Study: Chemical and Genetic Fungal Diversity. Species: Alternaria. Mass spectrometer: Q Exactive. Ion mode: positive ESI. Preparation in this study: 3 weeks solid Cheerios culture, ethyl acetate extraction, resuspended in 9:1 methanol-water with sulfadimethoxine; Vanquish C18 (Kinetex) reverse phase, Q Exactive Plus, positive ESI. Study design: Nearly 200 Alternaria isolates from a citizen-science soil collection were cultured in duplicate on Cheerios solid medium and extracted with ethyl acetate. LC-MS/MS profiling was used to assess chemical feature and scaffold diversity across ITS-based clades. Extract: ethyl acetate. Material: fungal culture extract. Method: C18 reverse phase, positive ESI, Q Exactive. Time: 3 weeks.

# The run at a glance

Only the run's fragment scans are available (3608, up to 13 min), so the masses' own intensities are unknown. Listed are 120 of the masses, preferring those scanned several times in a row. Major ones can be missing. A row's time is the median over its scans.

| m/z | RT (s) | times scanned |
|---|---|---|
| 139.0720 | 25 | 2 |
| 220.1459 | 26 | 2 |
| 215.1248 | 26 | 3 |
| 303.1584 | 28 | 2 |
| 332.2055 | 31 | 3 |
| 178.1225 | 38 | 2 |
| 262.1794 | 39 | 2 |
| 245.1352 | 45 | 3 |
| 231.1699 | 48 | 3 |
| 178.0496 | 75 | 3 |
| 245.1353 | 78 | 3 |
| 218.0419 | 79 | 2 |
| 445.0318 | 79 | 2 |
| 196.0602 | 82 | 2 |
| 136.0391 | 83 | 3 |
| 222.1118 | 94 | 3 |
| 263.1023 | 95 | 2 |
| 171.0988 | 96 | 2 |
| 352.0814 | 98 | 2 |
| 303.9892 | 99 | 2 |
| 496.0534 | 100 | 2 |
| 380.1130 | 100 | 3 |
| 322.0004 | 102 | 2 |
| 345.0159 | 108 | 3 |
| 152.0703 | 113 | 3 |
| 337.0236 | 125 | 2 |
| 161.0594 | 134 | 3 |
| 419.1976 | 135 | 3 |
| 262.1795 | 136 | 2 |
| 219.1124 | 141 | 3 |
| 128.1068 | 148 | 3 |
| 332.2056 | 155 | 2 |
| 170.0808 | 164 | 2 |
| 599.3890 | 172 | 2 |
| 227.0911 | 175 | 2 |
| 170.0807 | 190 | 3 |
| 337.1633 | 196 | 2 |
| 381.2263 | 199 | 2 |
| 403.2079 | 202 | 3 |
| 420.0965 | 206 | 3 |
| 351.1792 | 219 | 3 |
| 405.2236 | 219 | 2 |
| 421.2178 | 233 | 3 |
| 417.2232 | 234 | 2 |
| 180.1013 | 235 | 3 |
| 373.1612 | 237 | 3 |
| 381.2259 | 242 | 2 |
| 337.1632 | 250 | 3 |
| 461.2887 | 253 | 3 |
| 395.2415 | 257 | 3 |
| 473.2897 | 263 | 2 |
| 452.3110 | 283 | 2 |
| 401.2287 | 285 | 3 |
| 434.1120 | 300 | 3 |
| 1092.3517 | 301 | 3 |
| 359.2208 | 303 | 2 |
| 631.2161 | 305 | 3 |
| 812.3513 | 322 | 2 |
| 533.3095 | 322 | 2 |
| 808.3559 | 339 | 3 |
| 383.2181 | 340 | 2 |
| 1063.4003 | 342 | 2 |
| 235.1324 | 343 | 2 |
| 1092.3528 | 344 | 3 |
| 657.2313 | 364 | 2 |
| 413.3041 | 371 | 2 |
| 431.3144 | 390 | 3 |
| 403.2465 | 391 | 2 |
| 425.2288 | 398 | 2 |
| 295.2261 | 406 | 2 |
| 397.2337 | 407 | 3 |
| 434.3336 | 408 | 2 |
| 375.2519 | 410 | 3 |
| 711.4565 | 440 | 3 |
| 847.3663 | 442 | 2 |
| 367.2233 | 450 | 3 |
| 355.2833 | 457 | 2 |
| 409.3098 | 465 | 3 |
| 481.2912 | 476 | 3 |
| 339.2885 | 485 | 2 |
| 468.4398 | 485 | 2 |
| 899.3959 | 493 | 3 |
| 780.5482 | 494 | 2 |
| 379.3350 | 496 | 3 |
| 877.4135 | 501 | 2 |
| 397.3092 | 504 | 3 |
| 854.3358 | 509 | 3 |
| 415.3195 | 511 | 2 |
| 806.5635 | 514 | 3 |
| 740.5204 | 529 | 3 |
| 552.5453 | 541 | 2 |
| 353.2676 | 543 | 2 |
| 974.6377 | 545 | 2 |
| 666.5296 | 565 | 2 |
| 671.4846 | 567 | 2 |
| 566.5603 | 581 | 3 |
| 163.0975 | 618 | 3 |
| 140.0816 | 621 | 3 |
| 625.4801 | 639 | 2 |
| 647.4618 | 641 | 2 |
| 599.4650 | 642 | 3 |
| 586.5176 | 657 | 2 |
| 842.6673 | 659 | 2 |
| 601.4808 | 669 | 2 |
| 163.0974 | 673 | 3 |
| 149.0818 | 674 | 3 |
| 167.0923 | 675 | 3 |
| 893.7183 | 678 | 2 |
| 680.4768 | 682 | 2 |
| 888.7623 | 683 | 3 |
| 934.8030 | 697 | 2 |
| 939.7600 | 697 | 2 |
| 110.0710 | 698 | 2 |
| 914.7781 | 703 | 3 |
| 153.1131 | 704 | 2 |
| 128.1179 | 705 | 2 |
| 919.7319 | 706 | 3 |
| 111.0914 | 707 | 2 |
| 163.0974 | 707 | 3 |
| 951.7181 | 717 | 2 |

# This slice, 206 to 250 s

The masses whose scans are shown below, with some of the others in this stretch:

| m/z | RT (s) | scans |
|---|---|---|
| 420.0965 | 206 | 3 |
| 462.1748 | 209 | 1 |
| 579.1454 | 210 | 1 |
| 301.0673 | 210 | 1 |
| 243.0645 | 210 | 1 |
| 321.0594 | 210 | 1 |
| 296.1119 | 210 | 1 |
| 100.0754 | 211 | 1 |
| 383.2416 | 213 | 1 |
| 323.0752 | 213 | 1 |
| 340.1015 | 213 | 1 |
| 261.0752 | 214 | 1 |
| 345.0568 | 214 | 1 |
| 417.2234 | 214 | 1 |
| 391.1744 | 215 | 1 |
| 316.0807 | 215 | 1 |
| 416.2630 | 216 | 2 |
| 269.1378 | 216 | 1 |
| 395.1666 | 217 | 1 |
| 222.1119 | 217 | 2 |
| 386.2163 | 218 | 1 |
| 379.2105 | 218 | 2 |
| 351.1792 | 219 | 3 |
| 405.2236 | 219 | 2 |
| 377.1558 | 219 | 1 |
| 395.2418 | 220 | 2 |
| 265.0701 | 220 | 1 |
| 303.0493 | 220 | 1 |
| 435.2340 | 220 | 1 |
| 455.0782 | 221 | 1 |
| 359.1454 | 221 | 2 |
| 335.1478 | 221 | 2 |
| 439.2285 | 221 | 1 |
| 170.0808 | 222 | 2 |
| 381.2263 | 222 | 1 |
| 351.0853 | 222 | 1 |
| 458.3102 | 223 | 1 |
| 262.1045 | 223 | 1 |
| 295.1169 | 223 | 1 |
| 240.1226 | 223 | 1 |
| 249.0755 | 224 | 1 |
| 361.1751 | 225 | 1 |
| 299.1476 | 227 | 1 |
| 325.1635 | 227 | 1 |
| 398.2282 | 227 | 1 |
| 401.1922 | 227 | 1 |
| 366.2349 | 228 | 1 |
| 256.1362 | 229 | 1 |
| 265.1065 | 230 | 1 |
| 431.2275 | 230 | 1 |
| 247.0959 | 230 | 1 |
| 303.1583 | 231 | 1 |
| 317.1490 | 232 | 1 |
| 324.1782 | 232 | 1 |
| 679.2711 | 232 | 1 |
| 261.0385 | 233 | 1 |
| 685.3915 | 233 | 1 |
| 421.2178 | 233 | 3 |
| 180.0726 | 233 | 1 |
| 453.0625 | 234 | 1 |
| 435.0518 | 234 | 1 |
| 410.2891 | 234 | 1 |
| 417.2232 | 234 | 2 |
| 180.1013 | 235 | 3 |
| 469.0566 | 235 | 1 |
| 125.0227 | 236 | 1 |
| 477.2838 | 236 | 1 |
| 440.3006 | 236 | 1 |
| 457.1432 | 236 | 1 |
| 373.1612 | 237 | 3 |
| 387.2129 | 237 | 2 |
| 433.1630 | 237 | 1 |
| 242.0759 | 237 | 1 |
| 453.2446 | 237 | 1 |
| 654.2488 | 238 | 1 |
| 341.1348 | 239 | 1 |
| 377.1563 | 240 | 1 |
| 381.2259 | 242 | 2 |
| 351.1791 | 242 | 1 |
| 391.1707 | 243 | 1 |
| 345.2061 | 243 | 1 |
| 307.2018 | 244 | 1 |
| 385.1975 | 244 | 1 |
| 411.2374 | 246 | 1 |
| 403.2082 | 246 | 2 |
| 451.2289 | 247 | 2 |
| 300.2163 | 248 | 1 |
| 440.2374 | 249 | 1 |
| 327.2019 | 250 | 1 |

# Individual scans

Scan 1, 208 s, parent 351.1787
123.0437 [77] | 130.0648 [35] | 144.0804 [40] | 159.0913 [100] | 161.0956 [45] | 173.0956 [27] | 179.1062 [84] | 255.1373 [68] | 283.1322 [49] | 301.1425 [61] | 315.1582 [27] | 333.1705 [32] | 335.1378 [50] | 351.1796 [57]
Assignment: Precursor loses 2 H2O to 315.1582. By mass alone: 159.0913 C10H11N2+, 144.0804 C10H10N+, 130.0648 C9H8N+, 123.0437 C7H7O2+. Possible markers: 159.0913 (tryptophan immonium), 130.0648 (indole methylene). No confident formula. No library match.

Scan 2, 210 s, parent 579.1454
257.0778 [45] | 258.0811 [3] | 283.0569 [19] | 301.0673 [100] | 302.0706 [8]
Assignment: The ion is C28H28NaO12+.
Fragment ions:
301.0673 = C14H14NaO6+
283.0569 = C14H12NaO5+
257.0778 = C13H14NaO4+

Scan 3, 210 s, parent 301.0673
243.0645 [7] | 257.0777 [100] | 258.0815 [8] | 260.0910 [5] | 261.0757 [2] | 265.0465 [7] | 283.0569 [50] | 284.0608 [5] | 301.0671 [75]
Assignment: Ion C14H14NaO6+, likely [M+Na]+ of C14H14O6; structure open.
Possible structures for C14H14O6 [M+Na]+ (probability):
Alternarienonic acid, COc1cc(O)c(C(=O)O)c(C2=C(C)CC(O)C2=O)c1: 0.12
COc1cc(O)c2c(c1)C(C(=O)O)=C(C)CC(O)C2=O: 0.03
other: 0.85
Fragment ions:
301.0671 = C14H14NaO6+ (precursor)
283.0569 = C14H12NaO5+ (H2O lost)
257.0777 = C13H14NaO4+ (CO2 lost)
243.0645 = C14H11O4+

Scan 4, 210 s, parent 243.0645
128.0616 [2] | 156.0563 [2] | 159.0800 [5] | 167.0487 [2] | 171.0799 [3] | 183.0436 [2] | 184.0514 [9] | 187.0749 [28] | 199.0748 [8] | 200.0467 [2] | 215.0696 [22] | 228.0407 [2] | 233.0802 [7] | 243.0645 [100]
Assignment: The ion is C14H11O4+. May be an in-source fragment.
Fragment ions:
243.0645 = C14H11O4+ (precursor)
215.0696 = C13H11O3+ (CO lost)
199.0748 = C13H11O2+ (CO2 lost)
187.0749 = C12H11O2+ (C2O2 lost)
184.0514 = C12H8O2+•
183.0436 = C12H7O2+ (C2H4O2 lost)
171.0799 = C12H11O+ (C2O3 lost)
167.0487 = C12H7O+ (C2H4O3 lost)
159.0800 = C11H11O+ (C3O3 lost)

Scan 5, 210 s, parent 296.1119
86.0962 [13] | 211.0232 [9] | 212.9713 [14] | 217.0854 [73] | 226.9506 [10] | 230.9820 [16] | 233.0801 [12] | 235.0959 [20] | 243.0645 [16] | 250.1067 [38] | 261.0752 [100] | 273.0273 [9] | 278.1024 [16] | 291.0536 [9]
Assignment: Elutes with scan 3, and the two masses fit one molecule, C14H14O6, as [M+Na]+ there and [M+NH4]+ here. The ion is then C14H18NO6+.
Fragment ions:
278.1024 = C14H16NO5+ (H2O lost)
261.0752 = C14H13O5+ (H2O + NH3 lost)
250.1067 = C13H16NO4+ (CH2O2 lost)
243.0645 = C14H11O4+ (2 H2O + NH3 lost)
235.0959 = C13H15O4+ (CH3NO2 lost)
233.0801 = C13H13O4+ (CH5NO2 lost)
217.0854 = C13H13O3+ (CH5NO3 lost)
211.0232 = C9H7O6+ (C5H11N lost)

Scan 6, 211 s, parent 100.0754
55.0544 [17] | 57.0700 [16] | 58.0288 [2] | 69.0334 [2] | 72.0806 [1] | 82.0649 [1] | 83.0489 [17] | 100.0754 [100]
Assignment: The ion is C5H10NO+.
Fragment ions:
100.0754 = C5H10NO+ (precursor)
83.0489 = C5H7O+ (NH3 lost)
82.0649 = C5H8N+ (H2O lost)
72.0806 = C4H10N+ (CO lost)
69.0334 = C4H5O+ (CH5N lost)
58.0288 = C2H4NO+ (C3H6 lost)
57.0700 = C4H9+ (HNCO lost)
55.0544 = C4H7+ (CH3NO lost)

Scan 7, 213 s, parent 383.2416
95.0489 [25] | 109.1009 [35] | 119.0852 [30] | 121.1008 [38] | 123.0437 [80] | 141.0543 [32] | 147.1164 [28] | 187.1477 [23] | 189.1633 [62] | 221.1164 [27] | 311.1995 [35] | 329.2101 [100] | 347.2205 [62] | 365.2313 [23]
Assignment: The ion is C21H35O6+.
Fragment ions:
365.2313 = C21H33O5+ (H2O lost)
347.2205 = C21H31O4+ (2 H2O lost)
329.2101 = C21H29O3+ (3 H2O lost)
311.1995 = C21H27O2+
221.1164 = C13H17O3+
189.1633 = C14H21+
187.1477 = C14H19+
147.1164 = C11H15+
141.0543 = C7H9O3+
123.0437 = C7H7O2+
119.0852 = C9H11+
109.1009 = C8H13+
95.0489 = C6H7O+

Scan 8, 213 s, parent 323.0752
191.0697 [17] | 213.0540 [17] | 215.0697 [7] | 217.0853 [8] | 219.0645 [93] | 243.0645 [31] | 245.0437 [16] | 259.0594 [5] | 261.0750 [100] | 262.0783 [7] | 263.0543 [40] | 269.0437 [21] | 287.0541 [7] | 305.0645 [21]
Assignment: Ion C15H15O8+, likely [M+H]+ of C15H14O8; structure open.
Possible structures for C15H14O8 [M+H]+ (probability):
COc1cc(O)c(C(=O)O)c(C2=CC(=O)OC2(C)CC(=O)O)c1: 0.32
COc1cc(O)c2c(c1)C1(CC(=O)O)OC(=O)CC1(C)OC2=O: 0.08
COc1cc(O)c2c(c1)C(=CC(=O)O)C(C)(CC(=O)O)OC2=O: 0.06
other: 0.54
Fragment ions:
305.0645 = C15H13O7+ (H2O lost)
287.0541 = C15H11O6+ (2 H2O lost)
269.0437 = C15H9O5+ (3 H2O lost)
263.0543 = C13H11O6+ (C2H4O2 lost)
261.0750 = C14H13O5+ (CH2O3 lost)
259.0594 = C14H11O5+ (CH2O2 + H2O lost)
245.0437 = C13H9O5+ (C2H6O3 lost)
243.0645 = C14H11O4+ (CH4O4 lost)
219.0645 = C12H11O4+
217.0853 = C13H13O3+
215.0697 = C13H11O3+
213.0540 = C13H9O3+
191.0697 = C11H11O3+

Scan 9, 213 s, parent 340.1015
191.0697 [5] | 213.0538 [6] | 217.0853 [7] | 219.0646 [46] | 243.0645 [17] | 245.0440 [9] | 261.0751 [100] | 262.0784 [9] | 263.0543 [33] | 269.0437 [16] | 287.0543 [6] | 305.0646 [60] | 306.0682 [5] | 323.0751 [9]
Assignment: Comes out with scan 8, and the two masses fit one molecule, C15H14O8, as [M+H]+ there and [M+NH4]+ here. The ion is then C15H18NO8+.
Fragment ions:
323.0751 = C15H15O8+ (NH3 lost)
305.0646 = C15H13O7+ (H2O + NH3 lost)
287.0543 = C15H11O6+ (2 H2O + NH3 lost)
269.0437 = C15H9O5+
263.0543 = C13H11O6+ (C2H7NO2 lost)
261.0751 = C14H13O5+ (CH5NO3 lost)
245.0440 = C13H9O5+
243.0645 = C14H11O4+
219.0646 = C12H11O4+
217.0853 = C13H13O3+
213.0538 = C13H9O3+
191.0697 = C11H11O3+

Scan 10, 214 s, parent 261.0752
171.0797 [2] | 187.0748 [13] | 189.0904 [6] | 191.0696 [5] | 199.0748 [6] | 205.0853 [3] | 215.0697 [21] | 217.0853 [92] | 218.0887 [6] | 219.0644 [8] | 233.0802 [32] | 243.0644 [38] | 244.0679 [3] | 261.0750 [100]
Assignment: The ion is C14H13O5+. May be an in-source fragment.
Fragment ions:
261.0750 = C14H13O5+ (precursor)
243.0644 = C14H11O4+ (H2O lost)
233.0802 = C13H13O4+ (CO lost)
219.0644 = C12H11O4+ (C2H2O lost)
217.0853 = C13H13O3+ (CO2 lost)
215.0697 = C13H11O3+ (CH2O2 lost)
199.0748 = C13H11O2+ (CH2O3 lost)
191.0696 = C11H11O3+ (C3H2O2 lost)
189.0904 = C12H13O2+ (C2O3 lost)
187.0748 = C12H11O2+ (C2H2O3 lost)

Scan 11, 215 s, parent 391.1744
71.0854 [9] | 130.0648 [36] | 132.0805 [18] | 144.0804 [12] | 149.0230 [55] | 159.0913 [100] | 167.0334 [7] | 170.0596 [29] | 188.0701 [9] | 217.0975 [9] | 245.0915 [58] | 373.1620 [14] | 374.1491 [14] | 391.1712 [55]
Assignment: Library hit: H-trp-trp-oh; C22H22N4O3; [M+H]+; c1[nH]c2ccccc2c1CC(NC(=O)C(N)Cc1c[nH]c2ccccc12)C(=O)O. Compound class: Carboxylic acids and derivatives.
Fragment ions:
391.1712 = C22H23N4O3+ (precursor)
374.1491 = C22H20N3O3+ (NH3 lost)
245.0915 = C13H13N2O3+
217.0975 = C12H13N2O2+
188.0701 = C11H10NO2+
170.0596 = C11H8NO+
159.0913 = C10H11N2+ tryptophan immonium
149.0230 = C8H5O3+
144.0804 = C10H10N+
132.0805 = C9H10N+
130.0648 = C9H8N+ indolylmethyl (quinolinium)
71.0854 = C5H11+

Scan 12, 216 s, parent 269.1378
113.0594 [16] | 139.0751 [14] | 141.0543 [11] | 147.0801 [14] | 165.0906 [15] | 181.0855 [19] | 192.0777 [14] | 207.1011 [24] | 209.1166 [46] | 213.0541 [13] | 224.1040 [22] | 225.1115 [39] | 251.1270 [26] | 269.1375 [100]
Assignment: The ion is C14H21O5+.
Fragment ions:
269.1375 = C14H21O5+ (precursor)
251.1270 = C14H19O4+ (H2O lost)
225.1115 = C12H17O4+ (C2H4O lost)
224.1040 = C12H16O4+•
209.1166 = C12H17O3+ (C2H4O2 lost)
207.1011 = C12H15O3+ (C2H6O2 lost)
192.0777 = C11H12O3+•
181.0855 = C10H13O3+ (C4H8O2 lost)
165.0906 = C10H13O2+
147.0801 = C10H11O+
141.0543 = C7H9O3+
139.0751 = C8H11O2+
113.0594 = C6H9O2+

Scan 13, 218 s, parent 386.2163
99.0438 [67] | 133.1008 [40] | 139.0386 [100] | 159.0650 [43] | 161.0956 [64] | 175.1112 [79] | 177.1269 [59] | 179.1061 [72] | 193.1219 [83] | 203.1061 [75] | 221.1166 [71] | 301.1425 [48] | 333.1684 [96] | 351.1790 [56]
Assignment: Ion C19H32NO7+, likely [M+NH4]+ of C19H28O7; structure open.
Fragment ions:
351.1790 = C19H27O6+ (H2O + NH3 lost)
333.1684 = C19H25O5+ (2 H2O + NH3 lost)
301.1425 = C18H21O4+
221.1166 = C13H17O3+
203.1061 = C13H15O2+
193.1219 = C12H17O2+
179.1061 = C11H15O2+
177.1269 = C12H17O+
175.1112 = C12H15O+
161.0956 = C11H13O+
159.0650 = C7H11O4+
139.0386 = C7H7O3+
133.1008 = C10H13+
99.0438 = C5H7O2+

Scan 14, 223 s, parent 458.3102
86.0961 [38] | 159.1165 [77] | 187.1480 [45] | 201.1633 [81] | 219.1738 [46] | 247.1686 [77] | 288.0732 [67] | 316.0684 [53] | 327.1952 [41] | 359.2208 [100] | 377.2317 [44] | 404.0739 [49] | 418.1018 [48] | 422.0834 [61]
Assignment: The ion is C24H44NO7+.
Fragment ions:
377.2317 = C22H33O5+
359.2208 = C22H31O4+
327.1952 = C21H27O3+
247.1686 = C16H23O2+
219.1738 = C15H23O+
201.1633 = C15H21+
187.1480 = C14H19+
159.1165 = C12H15+

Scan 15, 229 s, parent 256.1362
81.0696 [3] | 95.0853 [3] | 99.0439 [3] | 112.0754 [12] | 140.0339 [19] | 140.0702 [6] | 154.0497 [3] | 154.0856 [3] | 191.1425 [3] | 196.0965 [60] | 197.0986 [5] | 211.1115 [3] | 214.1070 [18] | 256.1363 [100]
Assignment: By mass alone: 140.0702 C7H10NO2+, 112.0754 C6H10NO+, 99.0439 C5H7O2+. No confident formula. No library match.

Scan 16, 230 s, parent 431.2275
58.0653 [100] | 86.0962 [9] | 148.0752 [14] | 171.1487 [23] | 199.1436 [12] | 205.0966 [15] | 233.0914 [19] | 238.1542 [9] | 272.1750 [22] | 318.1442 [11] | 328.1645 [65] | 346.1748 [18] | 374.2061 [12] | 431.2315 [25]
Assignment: Level 3: related to the [M+H]+ ion of Tentoxin, CC(C)CC1NC(=O)C(C)N(C)C(=O)CNC(=O)C(=Cc2ccccc2)N(C)C1=O, with +O (+15.9949 Da). 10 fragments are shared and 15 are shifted. That gives C22H30N4O5 ([M+H]+). Suggests an extra oxygen (hydroxylated or oxidized form). Treat the relationship as a lead only.
Fragment ions:
431.2315 = C22H31N4O5+ (precursor)
374.2061 = C20H28N3O4+ (C2H3NO lost)
346.1748 = C18H24N3O4+ (C4H7NO lost)
328.1645 = C18H22N3O3+
318.1442 = C16H20N3O4+
272.1750 = C16H22N3O+
238.1542 = C12H20N3O2+
233.0914 = C12H13N2O3+
205.0966 = C11H13N2O2+
199.1436 = C10H19N2O2+
171.1487 = C9H19N2O+
148.0752 = C9H10NO+
86.0962 = C5H12N+
58.0653 = C3H8N+

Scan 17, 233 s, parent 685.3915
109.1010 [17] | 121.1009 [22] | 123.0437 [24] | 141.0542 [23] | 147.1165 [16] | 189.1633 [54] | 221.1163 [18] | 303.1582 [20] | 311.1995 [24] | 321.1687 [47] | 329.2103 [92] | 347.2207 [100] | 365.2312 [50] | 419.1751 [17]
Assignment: By mass alone: 147.1165 C11H15+, 141.0542 C7H9O3+, 123.0437 C7H7O2+, 109.1010 C8H13+. Candidate ion formulas, none certain: C39H57O10+, score 0.38. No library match.

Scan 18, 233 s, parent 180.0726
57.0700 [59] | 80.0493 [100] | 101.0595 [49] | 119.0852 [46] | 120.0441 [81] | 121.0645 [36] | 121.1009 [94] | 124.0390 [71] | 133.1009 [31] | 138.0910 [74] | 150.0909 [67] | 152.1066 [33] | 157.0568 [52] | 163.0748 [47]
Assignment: By mass alone: 119.0852 C9H11+, 101.0595 C5H9O2+, 80.0493 C5H6N+, 57.0700 C4H9+. No confident formula. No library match.

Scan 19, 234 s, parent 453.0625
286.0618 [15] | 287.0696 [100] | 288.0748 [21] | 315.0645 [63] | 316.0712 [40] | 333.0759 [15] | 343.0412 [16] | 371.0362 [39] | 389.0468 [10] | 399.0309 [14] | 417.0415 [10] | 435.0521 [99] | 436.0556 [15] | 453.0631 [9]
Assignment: Ion C23H17O8S+, likely [M+H]+ of C23H16O8S; structure open.
Fragment ions:
453.0631 = C23H17O8S+ (precursor)
435.0521 = C23H15O7S+ (H2O lost)
417.0415 = C23H13O6S+ (2 H2O lost)
389.0468 = C22H13O5S+ (CH2O2 + H2O lost)
343.0412 = C21H11O3S+
333.0759 = C20H13O5+
316.0712 = C20H12O4+•
315.0645 = C20H11O4+
287.0696 = C19H11O3+
286.0618 = C19H10O3+•

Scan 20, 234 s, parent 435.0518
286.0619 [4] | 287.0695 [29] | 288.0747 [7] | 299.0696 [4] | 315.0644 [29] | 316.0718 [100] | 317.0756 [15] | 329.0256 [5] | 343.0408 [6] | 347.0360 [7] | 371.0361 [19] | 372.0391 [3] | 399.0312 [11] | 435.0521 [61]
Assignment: Comes out with scan 19, and together they fit one molecule, C23H16O8S, as [M+H]+ there and [M+H-H2O]+ here. That would make the ion C23H15O7S+.
Fragment ions:
435.0521 = C23H15O7S+ (precursor)
347.0360 = C20H11O4S+ (C3H4O3 lost)
343.0408 = C21H11O3S+ (C2H4O4 lost)
316.0718 = C20H12O4+•
315.0644 = C20H11O4+
287.0695 = C19H11O3+

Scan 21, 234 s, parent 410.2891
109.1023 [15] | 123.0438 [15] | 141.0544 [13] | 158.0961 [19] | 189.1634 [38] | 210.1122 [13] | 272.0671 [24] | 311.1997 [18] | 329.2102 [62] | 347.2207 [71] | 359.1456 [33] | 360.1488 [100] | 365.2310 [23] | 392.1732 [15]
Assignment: Ion C23H40NO5+, likely [M+NH4]+ of C23H36O5; structure open. Likely class: Prenol lipids.
Fragment ions:
365.2310 = C21H33O5+ (C2H7N lost)
347.2207 = C21H31O4+
329.2102 = C21H29O3+
311.1997 = C21H27O2+
210.1122 = C11H16NO3+
189.1634 = C14H21+
158.0961 = C11H12N+
141.0544 = C7H9O3+
123.0438 = C7H7O2+

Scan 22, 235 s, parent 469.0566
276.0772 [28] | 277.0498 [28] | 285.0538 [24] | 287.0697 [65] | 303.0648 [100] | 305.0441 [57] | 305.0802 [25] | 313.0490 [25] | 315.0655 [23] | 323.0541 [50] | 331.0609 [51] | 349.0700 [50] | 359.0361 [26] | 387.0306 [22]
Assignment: Candidate ion formulas, none certain: C15H21N2O11S2+, score 0.26. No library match.

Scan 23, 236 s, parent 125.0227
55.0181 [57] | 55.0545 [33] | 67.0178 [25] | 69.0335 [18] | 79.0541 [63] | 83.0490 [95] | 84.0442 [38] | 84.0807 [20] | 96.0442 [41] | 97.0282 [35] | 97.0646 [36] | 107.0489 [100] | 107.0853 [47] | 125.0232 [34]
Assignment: Precursor loses CO to 97.0282. By mass alone: 97.0282 C5H5O2+, 69.0335 C4H5O+, 67.0178 C4H3O+, 55.0181 C3H3O+. No confident formula. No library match.

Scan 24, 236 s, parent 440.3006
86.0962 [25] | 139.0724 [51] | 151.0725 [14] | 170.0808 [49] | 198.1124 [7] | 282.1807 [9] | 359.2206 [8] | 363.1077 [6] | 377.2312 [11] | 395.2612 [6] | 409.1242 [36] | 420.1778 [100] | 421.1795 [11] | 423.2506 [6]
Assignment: Tentative composition C24H42NO6+. A better scan would help confirm this. Some main peaks are unassigned, so the spectrum may be mixed.

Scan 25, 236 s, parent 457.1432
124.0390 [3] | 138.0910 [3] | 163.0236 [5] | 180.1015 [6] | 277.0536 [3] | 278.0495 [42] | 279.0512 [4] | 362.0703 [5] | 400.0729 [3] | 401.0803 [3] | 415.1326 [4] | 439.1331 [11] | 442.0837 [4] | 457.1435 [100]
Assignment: Precursor loses H2O to 439.1331. Candidate ion formulas, none certain: C19H25N2O11+, score 0.53. The first would be C19H24N2O11 as [M+H]+. If C19H25N2O11+: fragment formulas: 439.1331 C19H23N2O10+, 415.1326 C17H23N2O10+, 401.0803 C15H17N2O11+, 362.0703 C13H16NO11+, 278.0495 C9H12NO9+, 180.1015 C10H14NO2+, 163.0236 C5H7O6+, 138.0910 C8H12NO+, 124.0390 C6H6NO2+. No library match.

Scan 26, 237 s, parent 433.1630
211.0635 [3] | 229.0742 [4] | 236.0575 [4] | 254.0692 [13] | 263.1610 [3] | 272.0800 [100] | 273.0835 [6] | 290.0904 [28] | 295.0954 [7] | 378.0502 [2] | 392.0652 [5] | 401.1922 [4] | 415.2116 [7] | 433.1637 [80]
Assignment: Candidate ion formulas, none certain: C18H29N2O8S+, score 0.16. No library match.

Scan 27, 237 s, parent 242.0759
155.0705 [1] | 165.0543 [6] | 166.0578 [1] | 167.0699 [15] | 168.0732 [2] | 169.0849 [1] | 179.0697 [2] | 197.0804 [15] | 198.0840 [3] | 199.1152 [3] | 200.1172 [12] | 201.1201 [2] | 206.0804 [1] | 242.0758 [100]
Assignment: No confident formula. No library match.

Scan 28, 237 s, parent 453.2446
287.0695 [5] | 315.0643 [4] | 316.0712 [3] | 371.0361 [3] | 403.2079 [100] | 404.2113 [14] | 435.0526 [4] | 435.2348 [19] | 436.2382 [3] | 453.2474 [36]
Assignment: Tentative composition C22H38NaO8+.
Fragment ions:
453.2474 = C22H38NaO8+ (precursor)
435.2348 = C22H36NaO7+ (H2O lost)

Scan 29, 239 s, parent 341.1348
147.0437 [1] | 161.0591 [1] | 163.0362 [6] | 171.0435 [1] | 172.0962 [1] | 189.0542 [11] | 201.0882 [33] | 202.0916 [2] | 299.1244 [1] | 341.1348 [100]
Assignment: Ion C18H22NaO5+, likely [M+Na]+ of C18H22O5; structure open. This ion alone may not settle the call.
Fragment ions:
341.1348 = C18H22NaO5+ (precursor)
201.0882 = C11H14NaO2+
189.0542 = C11H9O3+
163.0362 = C7H8NaO3+

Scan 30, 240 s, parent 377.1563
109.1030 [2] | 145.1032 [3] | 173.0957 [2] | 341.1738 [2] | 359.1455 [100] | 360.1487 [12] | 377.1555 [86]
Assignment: Ion C18H26NaO7+, likely [M+Na]+ of C18H26O7; structure open. A better scan would help confirm this.
Fragment ions:
377.1555 = C18H26NaO7+ (precursor)
359.1455 = C18H24NaO6+ (H2O lost)

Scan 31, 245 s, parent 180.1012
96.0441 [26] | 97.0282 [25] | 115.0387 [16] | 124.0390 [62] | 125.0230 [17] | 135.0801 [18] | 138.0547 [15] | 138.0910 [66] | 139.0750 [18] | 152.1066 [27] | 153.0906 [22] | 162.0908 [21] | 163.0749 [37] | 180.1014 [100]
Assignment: Tentative composition C10H14NO2+.
Fragment ions:
180.1014 = C10H14NO2+ (precursor)
163.0749 = C10H11O2+ (NH3 lost)
162.0908 = C10H12NO+ (H2O lost)
153.0906 = C9H13O2+ (HCN lost)
152.1066 = C9H14NO+ (CO lost)
139.0750 = C8H11O2+ (C2H3N lost)
138.0910 = C8H12NO+ (C2H2O lost)
138.0547 = C7H8NO2+ (C3H6 lost)
135.0801 = C9H11O+ (CH3NO lost)
124.0390 = C6H6NO2+ (C4H8 lost)
97.0282 = C5H5O2+ (C5H9N lost)
96.0441 = C5H6NO+ (C5H8O lost)

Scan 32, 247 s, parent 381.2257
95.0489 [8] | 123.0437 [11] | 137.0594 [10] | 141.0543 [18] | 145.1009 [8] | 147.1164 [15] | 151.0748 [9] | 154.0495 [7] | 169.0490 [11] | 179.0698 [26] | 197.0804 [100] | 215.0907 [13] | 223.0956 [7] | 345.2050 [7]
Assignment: The ion is C21H33O6+.
Fragment ions:
345.2050 = C21H29O4+ (2 H2O lost)
223.0956 = C12H15O4+
215.0907 = C10H15O5+
197.0804 = C10H13O4+
179.0698 = C10H11O3+
169.0490 = C8H9O4+
151.0748 = C9H11O2+
147.1164 = C11H15+
145.1009 = C11H13+
141.0543 = C7H9O3+
137.0594 = C8H9O2+
123.0437 = C7H7O2+
95.0489 = C6H7O+

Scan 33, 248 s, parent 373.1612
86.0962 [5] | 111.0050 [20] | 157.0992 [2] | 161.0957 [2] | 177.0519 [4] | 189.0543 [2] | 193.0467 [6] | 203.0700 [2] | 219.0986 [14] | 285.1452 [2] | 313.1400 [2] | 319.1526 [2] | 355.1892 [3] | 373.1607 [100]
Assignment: By mass alone: 86.0962 C5H12N+. Possible markers: 86.0962 (leucine or isoleucine immonium). No confident formula. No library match.

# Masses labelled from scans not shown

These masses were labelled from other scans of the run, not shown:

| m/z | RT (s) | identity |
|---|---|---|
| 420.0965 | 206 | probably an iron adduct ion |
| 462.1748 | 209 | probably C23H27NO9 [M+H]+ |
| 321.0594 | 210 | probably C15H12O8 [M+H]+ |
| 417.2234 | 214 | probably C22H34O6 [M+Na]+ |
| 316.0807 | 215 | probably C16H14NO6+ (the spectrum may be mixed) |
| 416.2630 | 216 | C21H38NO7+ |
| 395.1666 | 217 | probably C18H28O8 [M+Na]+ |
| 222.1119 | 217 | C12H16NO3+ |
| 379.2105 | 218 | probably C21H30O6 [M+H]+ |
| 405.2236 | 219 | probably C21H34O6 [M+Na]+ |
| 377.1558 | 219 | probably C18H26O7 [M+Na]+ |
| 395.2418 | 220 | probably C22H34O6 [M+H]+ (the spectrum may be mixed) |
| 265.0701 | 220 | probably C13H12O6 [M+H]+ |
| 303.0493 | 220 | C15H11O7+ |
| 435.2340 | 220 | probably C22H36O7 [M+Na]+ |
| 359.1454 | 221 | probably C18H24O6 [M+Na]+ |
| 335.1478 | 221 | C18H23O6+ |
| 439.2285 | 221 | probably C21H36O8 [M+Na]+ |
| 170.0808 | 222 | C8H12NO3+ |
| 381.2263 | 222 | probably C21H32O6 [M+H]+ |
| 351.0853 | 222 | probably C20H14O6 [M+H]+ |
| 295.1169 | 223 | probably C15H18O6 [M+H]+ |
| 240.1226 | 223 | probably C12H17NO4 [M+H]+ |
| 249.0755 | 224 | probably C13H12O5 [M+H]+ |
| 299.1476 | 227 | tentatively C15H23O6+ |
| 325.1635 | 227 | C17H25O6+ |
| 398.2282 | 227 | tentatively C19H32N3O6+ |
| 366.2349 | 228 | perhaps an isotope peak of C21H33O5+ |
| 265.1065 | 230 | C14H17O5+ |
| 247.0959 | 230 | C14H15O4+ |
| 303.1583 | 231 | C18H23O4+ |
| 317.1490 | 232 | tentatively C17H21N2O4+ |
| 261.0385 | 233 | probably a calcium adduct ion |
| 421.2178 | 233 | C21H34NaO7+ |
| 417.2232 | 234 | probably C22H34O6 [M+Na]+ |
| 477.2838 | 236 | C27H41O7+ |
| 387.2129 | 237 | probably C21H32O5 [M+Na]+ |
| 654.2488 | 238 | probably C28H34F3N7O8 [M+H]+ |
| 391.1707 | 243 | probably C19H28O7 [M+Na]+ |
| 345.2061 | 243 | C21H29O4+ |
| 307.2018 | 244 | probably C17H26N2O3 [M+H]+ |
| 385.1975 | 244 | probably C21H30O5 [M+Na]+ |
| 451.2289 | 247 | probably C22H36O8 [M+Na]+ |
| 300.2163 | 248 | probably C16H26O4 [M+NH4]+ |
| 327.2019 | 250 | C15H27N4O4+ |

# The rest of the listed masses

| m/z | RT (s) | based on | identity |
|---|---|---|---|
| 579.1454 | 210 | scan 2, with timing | probably [2M+Na]+ of the molecule that gives 301.0673 (C14H14O6) |
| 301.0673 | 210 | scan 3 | probably C14H14O6 [M+Na]+ |
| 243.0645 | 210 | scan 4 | C14H11O4+ |
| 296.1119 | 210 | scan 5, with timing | probably [M+NH4]+ of the molecule that gives 301.0673 (C14H14O6) |
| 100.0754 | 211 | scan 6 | C5H10NO+ |
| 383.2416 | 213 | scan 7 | C21H35O6+ |
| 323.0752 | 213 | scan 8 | probably C15H14O8 [M+H]+ |
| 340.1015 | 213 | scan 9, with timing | probably [M+NH4]+ of the molecule that gives 323.0752 (C15H14O8) |
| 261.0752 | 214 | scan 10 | C14H13O5+ |
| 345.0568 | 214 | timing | probably [M+Na]+ of the molecule that gives 323.0752 (C15H14O8) |
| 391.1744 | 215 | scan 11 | putatively H-trp-trp-oh, C22H22N4O3 [M+H]+ |
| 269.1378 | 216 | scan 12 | C14H21O5+ |
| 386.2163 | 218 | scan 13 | probably C19H28O7 [M+NH4]+ |
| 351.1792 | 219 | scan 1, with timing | probably [M+H-H2O]+ of the molecule that gives 386.2163 (C19H28O7) |
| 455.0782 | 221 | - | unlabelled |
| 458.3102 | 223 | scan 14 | C24H44NO7+ |
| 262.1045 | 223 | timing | probably [M+Na]+ of the molecule that gives 240.1226 (C12H17NO4) |
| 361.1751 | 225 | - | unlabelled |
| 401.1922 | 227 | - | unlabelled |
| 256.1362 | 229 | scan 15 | unlabelled |
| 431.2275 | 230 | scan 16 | probably C22H30N4O5 [M+H]+ |
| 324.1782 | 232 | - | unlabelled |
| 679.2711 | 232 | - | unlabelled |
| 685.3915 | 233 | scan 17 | unlabelled |
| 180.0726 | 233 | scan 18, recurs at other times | unlabelled (perhaps background, or a peak's tail) |
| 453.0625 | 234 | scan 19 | probably C23H16O8S [M+H]+ |
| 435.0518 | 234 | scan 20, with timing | probably [M+H-H2O]+ of the molecule that gives 453.0625 (C23H16O8S) |
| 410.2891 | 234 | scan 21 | probably C23H36O5 [M+NH4]+ |
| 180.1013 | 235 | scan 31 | tentatively C10H14NO2+ |
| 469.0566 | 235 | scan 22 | unlabelled |
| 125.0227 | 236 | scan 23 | unlabelled |
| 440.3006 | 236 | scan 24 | tentatively C24H42NO6+ (the spectrum may be mixed) |
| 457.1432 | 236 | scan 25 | unlabelled |
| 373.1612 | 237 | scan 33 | unlabelled |
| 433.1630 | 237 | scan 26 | unlabelled |
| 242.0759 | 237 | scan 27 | unlabelled |
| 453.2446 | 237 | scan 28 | tentatively C22H38NaO8+ |
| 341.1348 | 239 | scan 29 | probably C18H22O5 [M+Na]+ |
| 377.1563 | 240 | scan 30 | probably C18H26O7 [M+Na]+ |
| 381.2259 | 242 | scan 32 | C21H33O6+ |
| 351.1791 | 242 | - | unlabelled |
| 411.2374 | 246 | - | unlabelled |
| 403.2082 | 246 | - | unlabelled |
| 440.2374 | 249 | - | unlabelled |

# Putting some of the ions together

- At 210 s, 3 masses probably come from one molecule, C14H14O6: 301.0673 [M+Na]+, 296.1119 [M+NH4]+ and 579.1454 [2M+Na]+.
- At 213 s, 3 masses probably come from one molecule, C15H14O8: 323.0752 [M+H]+, 345.0568 [M+Na]+ and 340.1015 [M+NH4]+.
- At 218 s, 2 masses probably come from one molecule, C19H28O7: 386.2163 [M+NH4]+ and 351.1792 [M+H-H2O]+.
- At 223 s, 2 masses probably come from one molecule, C12H17NO4: 240.1226 [M+H]+ and 262.1045 [M+Na]+.
- At 234 s, 2 masses probably come from one molecule, C23H16O8S: 453.0625 [M+H]+ and 435.0518 [M+H-H2O]+.